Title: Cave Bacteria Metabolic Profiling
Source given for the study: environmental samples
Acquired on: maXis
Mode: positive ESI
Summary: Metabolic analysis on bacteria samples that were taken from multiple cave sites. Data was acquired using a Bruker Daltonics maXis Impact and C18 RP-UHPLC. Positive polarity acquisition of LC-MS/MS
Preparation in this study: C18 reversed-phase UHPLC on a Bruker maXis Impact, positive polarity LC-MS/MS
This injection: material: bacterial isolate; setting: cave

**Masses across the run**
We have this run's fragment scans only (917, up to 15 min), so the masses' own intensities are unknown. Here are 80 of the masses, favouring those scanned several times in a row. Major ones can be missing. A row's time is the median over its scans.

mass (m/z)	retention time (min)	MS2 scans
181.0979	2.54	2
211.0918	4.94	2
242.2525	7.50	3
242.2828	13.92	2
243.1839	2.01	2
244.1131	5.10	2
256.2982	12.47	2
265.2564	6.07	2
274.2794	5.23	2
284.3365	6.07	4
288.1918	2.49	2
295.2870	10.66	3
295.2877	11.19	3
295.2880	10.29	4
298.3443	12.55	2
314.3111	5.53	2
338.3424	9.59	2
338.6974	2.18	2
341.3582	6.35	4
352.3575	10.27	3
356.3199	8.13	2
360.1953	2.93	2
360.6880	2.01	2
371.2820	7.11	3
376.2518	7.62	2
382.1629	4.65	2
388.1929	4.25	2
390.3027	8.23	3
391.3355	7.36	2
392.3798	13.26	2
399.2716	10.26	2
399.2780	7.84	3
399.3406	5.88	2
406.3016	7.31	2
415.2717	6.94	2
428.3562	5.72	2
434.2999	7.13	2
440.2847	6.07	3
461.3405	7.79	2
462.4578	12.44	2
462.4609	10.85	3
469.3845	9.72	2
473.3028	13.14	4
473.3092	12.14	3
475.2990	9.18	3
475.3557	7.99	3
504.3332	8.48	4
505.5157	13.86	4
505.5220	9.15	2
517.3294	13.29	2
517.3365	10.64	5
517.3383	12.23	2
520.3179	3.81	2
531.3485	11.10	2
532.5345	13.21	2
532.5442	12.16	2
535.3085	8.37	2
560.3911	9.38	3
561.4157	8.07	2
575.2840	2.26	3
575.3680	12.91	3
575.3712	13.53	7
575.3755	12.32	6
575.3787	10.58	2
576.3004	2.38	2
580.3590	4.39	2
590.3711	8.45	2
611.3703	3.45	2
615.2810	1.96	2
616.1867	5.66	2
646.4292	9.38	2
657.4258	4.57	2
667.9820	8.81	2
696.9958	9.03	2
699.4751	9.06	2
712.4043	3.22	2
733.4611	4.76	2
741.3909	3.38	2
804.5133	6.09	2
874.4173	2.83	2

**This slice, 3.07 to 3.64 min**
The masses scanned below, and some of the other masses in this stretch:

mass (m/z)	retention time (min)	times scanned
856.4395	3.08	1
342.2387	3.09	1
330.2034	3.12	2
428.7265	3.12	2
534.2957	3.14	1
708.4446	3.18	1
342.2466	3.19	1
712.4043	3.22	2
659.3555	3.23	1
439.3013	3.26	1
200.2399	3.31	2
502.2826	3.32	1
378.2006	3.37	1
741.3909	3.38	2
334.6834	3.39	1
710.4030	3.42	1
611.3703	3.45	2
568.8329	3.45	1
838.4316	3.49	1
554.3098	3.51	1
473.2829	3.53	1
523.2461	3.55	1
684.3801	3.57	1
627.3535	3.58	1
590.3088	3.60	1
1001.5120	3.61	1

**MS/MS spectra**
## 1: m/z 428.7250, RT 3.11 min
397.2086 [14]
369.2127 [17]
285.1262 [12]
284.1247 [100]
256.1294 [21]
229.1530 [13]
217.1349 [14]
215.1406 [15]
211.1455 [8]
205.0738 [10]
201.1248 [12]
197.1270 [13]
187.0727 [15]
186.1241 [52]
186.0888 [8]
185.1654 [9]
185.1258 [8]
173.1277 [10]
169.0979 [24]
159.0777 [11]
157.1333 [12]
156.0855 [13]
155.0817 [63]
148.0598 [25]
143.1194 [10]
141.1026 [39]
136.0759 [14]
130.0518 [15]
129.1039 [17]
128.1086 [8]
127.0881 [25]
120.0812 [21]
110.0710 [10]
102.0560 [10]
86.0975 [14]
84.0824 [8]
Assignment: Low-mass fragments fit 129.1039 C6H13N2O+, 102.0560 C4H8NO2+, 86.0975 C5H12N+, 84.0824 C5H10N+.

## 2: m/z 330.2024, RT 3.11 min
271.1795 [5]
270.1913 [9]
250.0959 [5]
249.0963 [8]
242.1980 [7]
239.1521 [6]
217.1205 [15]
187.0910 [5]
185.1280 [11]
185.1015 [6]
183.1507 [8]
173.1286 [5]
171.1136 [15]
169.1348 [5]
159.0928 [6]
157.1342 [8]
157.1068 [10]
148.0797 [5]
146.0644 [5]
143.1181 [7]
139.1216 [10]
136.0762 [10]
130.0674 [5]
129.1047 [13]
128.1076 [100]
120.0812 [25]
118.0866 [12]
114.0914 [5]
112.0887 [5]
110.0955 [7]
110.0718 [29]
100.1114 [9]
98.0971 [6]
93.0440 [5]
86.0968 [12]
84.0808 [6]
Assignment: C15H28N3O5+; most likely C15H27N3O5 as [M+H]+. No structure assigned. A better scan would help confirm this.
Peak formulas, by exact mass: m/z 84.0808 C5H10N+; m/z 86.0968 C5H12N+; m/z 93.0440 C5H5N2+; m/z 98.0971 C6H12N+; m/z 100.1114 C6H14N+; m/z 110.0718 C5H8N3+; m/z 110.0955 C7H12N+; m/z 114.0914 C6H12NO+; m/z 118.0866 C5H12NO2+; m/z 120.0812 C8H10N+; m/z 128.1076 C7H14NO+; m/z 136.0762 C8H10NO+; m/z 139.1216 C8H15N2+; m/z 143.1181 C7H15N2O+; m/z 157.1342 C8H17N2O+; m/z 159.0928 C10H11N2+; m/z 169.1348 C9H17N2O+; m/z 171.1136 C8H15N2O2+; m/z 173.1286 C8H17N2O2+; m/z 183.1507 C10H19N2O+; m/z 185.1280 C9H17N2O2+

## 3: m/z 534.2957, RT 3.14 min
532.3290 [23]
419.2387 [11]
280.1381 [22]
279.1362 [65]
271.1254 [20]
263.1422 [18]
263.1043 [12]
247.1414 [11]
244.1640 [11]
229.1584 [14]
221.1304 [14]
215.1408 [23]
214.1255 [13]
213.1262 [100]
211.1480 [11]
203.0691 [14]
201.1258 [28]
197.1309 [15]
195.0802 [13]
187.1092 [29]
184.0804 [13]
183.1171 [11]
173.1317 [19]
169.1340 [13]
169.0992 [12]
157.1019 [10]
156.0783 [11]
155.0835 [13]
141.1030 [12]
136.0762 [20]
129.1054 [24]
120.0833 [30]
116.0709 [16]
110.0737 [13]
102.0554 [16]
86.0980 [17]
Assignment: Low-mass fragments fit 116.0709 C5H10NO2+, 102.0554 C4H8NO2+, 86.0980 C5H12N+.

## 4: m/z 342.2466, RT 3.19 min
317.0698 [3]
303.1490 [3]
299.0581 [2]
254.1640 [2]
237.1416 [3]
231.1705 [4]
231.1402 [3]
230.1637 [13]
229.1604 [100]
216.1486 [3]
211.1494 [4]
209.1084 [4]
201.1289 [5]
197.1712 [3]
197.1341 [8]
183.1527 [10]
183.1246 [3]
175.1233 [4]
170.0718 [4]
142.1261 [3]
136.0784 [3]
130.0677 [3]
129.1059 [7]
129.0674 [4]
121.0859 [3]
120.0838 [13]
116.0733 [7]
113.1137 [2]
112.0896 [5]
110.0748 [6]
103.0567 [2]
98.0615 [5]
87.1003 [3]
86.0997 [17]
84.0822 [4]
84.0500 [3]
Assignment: Candidate ion formulas, none certain: C19H36NO2S+, score 0.17.

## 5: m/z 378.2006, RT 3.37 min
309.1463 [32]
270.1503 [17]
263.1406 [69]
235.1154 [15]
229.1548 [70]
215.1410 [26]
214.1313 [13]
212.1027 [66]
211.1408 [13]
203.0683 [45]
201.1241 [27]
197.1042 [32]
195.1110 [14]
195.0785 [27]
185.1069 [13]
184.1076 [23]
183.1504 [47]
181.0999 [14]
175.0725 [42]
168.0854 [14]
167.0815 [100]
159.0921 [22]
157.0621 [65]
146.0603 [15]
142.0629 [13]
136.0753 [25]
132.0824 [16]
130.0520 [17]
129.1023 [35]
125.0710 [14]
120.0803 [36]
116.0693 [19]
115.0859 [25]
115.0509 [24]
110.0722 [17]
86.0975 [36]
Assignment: Probably not a sample metabolite as such: magnesium adduct ion, MgC18H30N2O5+.

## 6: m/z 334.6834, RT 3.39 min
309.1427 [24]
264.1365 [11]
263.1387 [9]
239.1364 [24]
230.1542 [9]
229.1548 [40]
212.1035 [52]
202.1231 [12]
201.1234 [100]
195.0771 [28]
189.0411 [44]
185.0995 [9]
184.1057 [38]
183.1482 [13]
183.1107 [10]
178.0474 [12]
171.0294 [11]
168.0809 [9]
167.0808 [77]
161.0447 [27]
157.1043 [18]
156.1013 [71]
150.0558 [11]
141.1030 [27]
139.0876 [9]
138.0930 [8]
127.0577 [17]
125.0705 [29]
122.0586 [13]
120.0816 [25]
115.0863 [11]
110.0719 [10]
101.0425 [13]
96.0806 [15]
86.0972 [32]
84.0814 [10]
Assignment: Low-mass fragments fit 115.0863 C5H11N2O+, 86.0972 C5H12N+, 84.0814 C5H10N+.

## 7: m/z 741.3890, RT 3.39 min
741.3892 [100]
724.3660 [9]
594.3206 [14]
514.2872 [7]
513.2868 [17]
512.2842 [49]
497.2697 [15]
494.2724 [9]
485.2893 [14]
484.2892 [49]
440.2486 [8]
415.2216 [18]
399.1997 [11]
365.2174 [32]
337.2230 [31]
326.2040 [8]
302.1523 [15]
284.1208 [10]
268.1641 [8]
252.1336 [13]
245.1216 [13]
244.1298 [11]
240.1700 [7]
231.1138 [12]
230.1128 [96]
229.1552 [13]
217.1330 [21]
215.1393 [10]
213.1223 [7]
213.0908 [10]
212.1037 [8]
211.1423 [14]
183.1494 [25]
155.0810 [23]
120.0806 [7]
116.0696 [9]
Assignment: [M+H]+ of C36H52N8O9; a weak lead is CCC(C)C(NC(=O)C1CCCN1C(=O)CNC(=O)C1CCCN1C(=O)C(N)Cc1ccccc1)C(=O)N1CCCC1C(=O)NC(CC(N)=O)C(=O)O or something close to it.
Peak formulas, by exact mass: m/z 120.0806 C8H10N+; m/z 155.0810 C7H11N2O2+; m/z 183.1494 C10H19N2O+; m/z 212.1037 C9H14N3O3+; m/z 215.1393 C10H19N2O3+; m/z 217.1330 C13H17N2O+; m/z 229.1552 C11H21N2O3+; m/z 240.1700 C12H22N3O2+; m/z 252.1336 C12H18N3O3+; m/z 724.3660 C36H50N7O9+ (loss of NH3); m/z 741.3892 precursor

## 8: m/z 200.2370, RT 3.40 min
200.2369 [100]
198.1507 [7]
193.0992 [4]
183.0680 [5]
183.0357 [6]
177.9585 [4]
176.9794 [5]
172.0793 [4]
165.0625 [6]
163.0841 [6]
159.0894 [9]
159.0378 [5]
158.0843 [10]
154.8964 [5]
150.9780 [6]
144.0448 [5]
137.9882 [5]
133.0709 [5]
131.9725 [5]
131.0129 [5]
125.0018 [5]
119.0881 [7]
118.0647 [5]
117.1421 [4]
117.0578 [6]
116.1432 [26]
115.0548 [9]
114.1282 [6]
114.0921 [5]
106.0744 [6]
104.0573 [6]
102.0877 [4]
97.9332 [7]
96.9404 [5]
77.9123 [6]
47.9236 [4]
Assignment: Tentative composition C13H30N+.

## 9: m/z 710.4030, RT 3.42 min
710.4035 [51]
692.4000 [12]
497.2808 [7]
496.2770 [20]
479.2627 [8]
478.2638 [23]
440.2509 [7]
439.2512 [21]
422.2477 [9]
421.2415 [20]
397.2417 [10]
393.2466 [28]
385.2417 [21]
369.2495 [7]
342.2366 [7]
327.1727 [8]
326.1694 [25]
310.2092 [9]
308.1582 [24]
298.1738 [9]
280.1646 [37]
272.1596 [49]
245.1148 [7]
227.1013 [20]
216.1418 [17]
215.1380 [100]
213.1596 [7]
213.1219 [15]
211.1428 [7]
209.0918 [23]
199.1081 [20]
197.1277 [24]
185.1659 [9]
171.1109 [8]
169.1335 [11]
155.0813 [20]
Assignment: [M+H]+ of C33H55N7O10; a weak lead is CC(C)CC(NC(=O)C(NC(=O)C1CCCN1C(=O)C(N)CCC(=O)O)C(C)C)C(=O)NCC(=O)N1CCCC1C(=O)NC(C(=O)O)C(C)C or something close to it. Class: Polypeptides.
Peak formulas, by exact mass: m/z 155.0813 C7H11N2O2+; m/z 169.1335 C9H17N2O+; m/z 185.1659 C10H21N2O+; m/z 197.1277 C10H17N2O2+; m/z 199.1081 C9H15N2O3+; m/z 209.0918 C10H13N2O3+; m/z 213.1596 C11H21N2O2+; m/z 215.1380 C10H19N2O3+; m/z 692.4000 C33H54N7O9+ (loss of H2O); m/z 710.4035 precursor

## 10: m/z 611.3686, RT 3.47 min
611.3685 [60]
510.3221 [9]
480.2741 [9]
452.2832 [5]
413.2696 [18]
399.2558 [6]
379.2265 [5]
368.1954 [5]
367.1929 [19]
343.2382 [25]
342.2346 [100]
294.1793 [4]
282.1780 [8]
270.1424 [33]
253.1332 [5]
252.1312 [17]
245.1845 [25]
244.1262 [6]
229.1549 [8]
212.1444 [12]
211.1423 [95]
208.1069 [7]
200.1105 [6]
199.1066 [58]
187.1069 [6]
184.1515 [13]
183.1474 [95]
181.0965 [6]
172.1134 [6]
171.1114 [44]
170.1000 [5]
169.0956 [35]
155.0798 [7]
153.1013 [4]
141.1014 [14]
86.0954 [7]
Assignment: Candidate ion formulas, none certain: C35H51N2O7+, score 0.19. Low-mass fragments fit 86.0954 C5H12N+.

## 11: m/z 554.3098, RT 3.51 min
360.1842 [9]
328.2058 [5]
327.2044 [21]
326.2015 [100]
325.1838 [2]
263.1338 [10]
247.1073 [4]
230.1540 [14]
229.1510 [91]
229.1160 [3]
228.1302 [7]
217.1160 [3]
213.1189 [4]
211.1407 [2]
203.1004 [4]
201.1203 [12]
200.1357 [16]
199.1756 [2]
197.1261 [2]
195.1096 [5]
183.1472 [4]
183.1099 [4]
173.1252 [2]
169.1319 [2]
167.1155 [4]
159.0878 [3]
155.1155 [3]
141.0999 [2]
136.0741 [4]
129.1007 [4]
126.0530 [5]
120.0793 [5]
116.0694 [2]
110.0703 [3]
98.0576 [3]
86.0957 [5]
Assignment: Tentative composition C32H44NO7+. This spectrum alone may not be enough to confirm it.

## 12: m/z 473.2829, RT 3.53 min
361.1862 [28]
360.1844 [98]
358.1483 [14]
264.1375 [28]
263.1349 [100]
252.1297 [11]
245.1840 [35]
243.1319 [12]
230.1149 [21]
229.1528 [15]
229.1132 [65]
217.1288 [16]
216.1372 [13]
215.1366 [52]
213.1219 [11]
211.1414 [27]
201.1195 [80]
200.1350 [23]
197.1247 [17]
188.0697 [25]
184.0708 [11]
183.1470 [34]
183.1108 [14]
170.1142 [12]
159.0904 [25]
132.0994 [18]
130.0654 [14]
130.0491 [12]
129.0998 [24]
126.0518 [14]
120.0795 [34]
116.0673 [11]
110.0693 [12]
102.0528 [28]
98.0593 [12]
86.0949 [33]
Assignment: Low-mass fragments fit 86.0949 C5H12N+.

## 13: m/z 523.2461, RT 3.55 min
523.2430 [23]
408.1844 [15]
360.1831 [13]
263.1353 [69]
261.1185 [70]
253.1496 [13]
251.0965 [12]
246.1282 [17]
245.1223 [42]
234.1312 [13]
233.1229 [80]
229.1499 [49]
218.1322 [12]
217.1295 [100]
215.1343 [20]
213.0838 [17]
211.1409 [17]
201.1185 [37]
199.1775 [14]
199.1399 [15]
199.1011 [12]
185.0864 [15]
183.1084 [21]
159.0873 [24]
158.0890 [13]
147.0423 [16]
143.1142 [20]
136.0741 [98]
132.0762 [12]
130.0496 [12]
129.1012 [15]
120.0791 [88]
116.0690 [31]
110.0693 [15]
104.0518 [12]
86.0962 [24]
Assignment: Mass differences fit C12H20O10 to 199.1399. Low-mass fragments fit 116.0690 C5H10NO2+, 86.0962 C5H12N+.

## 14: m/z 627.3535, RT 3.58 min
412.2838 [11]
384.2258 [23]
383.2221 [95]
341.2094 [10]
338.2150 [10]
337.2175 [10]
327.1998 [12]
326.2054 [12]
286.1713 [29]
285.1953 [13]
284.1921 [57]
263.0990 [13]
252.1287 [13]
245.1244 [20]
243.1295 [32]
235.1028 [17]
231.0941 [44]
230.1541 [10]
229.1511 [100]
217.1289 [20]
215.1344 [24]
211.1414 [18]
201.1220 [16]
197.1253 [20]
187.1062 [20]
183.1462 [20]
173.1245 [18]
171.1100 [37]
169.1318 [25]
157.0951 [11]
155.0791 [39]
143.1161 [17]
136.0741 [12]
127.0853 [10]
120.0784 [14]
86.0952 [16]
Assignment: C32H47N6O7+; most likely C32H46N6O7 as [M+H]+. No structure assigned.
Ranked candidates for C32H46N6O7 [M+H]+: Isoleucine, L-prolyl-phenylalanyl-prolylglycyl-prolyl-, CCC(C)C(NC(=O)C1CCCN1C(=O)CNC(=O)C1CCCN1C(=O)C(Cc1ccccc1)NC(=O)C1CCCN1)C(=O)O: 0.38; not listed: 0.62
Peak formulas, by exact mass: m/z 86.0952 C5H12N+; m/z 197.1253 C5H17N4O4+; m/z 211.1414 C6H19N4O4+; m/z 217.1289 C8H17N4O3+; m/z 235.1028 C7H15N4O5+; m/z 243.1295 C6H19N4O6+; m/z 245.1244 C9H17N4O4+; m/z 252.1287 C7H18N5O5+; m/z 263.0990 C8H15N4O6+; m/z 284.1921 C9H26N5O5+; m/z 286.1713 C8H24N5O6+

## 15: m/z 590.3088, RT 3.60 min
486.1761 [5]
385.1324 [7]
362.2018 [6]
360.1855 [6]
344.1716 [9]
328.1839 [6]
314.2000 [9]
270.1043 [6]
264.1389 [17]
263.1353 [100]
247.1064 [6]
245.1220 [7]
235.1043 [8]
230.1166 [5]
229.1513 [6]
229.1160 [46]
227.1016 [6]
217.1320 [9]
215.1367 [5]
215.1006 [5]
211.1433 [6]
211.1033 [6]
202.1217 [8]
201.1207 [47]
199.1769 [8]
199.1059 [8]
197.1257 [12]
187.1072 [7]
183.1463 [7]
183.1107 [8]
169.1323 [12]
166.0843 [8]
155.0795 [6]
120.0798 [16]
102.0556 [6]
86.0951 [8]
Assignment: Low-mass fragments fit 102.0556 C4H8NO2+, 86.0951 C5H12N+.

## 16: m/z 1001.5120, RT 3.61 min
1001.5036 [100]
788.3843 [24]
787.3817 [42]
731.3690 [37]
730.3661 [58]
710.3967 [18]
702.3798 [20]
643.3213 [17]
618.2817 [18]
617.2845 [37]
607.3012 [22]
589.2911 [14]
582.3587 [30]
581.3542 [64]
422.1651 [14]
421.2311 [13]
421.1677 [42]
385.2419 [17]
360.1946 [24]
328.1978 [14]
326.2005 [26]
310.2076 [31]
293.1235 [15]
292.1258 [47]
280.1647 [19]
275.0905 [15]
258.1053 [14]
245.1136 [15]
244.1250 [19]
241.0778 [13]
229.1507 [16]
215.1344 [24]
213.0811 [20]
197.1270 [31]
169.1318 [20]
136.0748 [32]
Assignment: C50H69N10O12+; most likely C50H68N10O12 as [M+H]+. No structure assigned. Class: Carboxylic acids and derivatives. A better scan would help confirm this.
Ranked candidates for C50H68N10O12 [M+H]+: CCC(C)C(NC(=O)C1CCCN1C(=O)CNC(=O)C1CCCN1C(=O)C(Cc1ccccc1)NC(=O)C1CCCN1C(=O)C(N)Cc1ccc(O)cc1)C(=O)N1CCCC1C(=O)NC(CC(N)=O)C(=O)O: 0.31; not listed: 0.69
Peak formulas, by exact mass: m/z 136.0748 C8H10NO+; m/z 1001.5036 precursor

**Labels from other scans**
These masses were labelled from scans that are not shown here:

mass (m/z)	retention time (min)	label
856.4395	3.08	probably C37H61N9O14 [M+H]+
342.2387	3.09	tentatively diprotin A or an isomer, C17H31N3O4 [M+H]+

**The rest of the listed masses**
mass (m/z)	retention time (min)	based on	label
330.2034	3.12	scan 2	probably C15H27N3O5 [M+H]+
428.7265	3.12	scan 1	not assigned
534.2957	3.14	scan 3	not assigned
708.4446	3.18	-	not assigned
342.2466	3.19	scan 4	not assigned
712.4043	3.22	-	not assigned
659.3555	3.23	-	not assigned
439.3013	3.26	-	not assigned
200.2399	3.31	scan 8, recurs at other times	tentatively C13H30N+ (perhaps background, or a peak's tail)
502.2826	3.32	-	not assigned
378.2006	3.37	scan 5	probably a magnesium adduct ion
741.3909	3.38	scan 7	tentatively CCC(C)C(NC(=O)C1CCCN1C(=O)CNC(=O)C1CCCN1C(=O)C(N)Cc1ccccc1)C(=O)N1CCCC1C(=O)NC(CC(N)=O)C(=O)O or an isomer, C36H52N8O9 [M+H]+
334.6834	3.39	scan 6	not assigned
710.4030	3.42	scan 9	tentatively CC(C)CC(NC(=O)C(NC(=O)C1CCCN1C(=O)C(N)CCC(=O)O)C(C)C)C(=O)NCC(=O)N1CCCC1C(=O)NC(C(=O)O)C(C)C or an isomer, C33H55N7O10 [M+H]+
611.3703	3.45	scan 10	not assigned
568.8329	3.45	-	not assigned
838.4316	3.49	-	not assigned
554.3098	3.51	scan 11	tentatively C32H44NO7+
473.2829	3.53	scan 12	not assigned
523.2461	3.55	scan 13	not assigned
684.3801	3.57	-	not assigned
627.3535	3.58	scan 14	probably C32H46N6O7 [M+H]+
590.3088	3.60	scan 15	not assigned
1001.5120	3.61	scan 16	probably C50H68N10O12 [M+H]+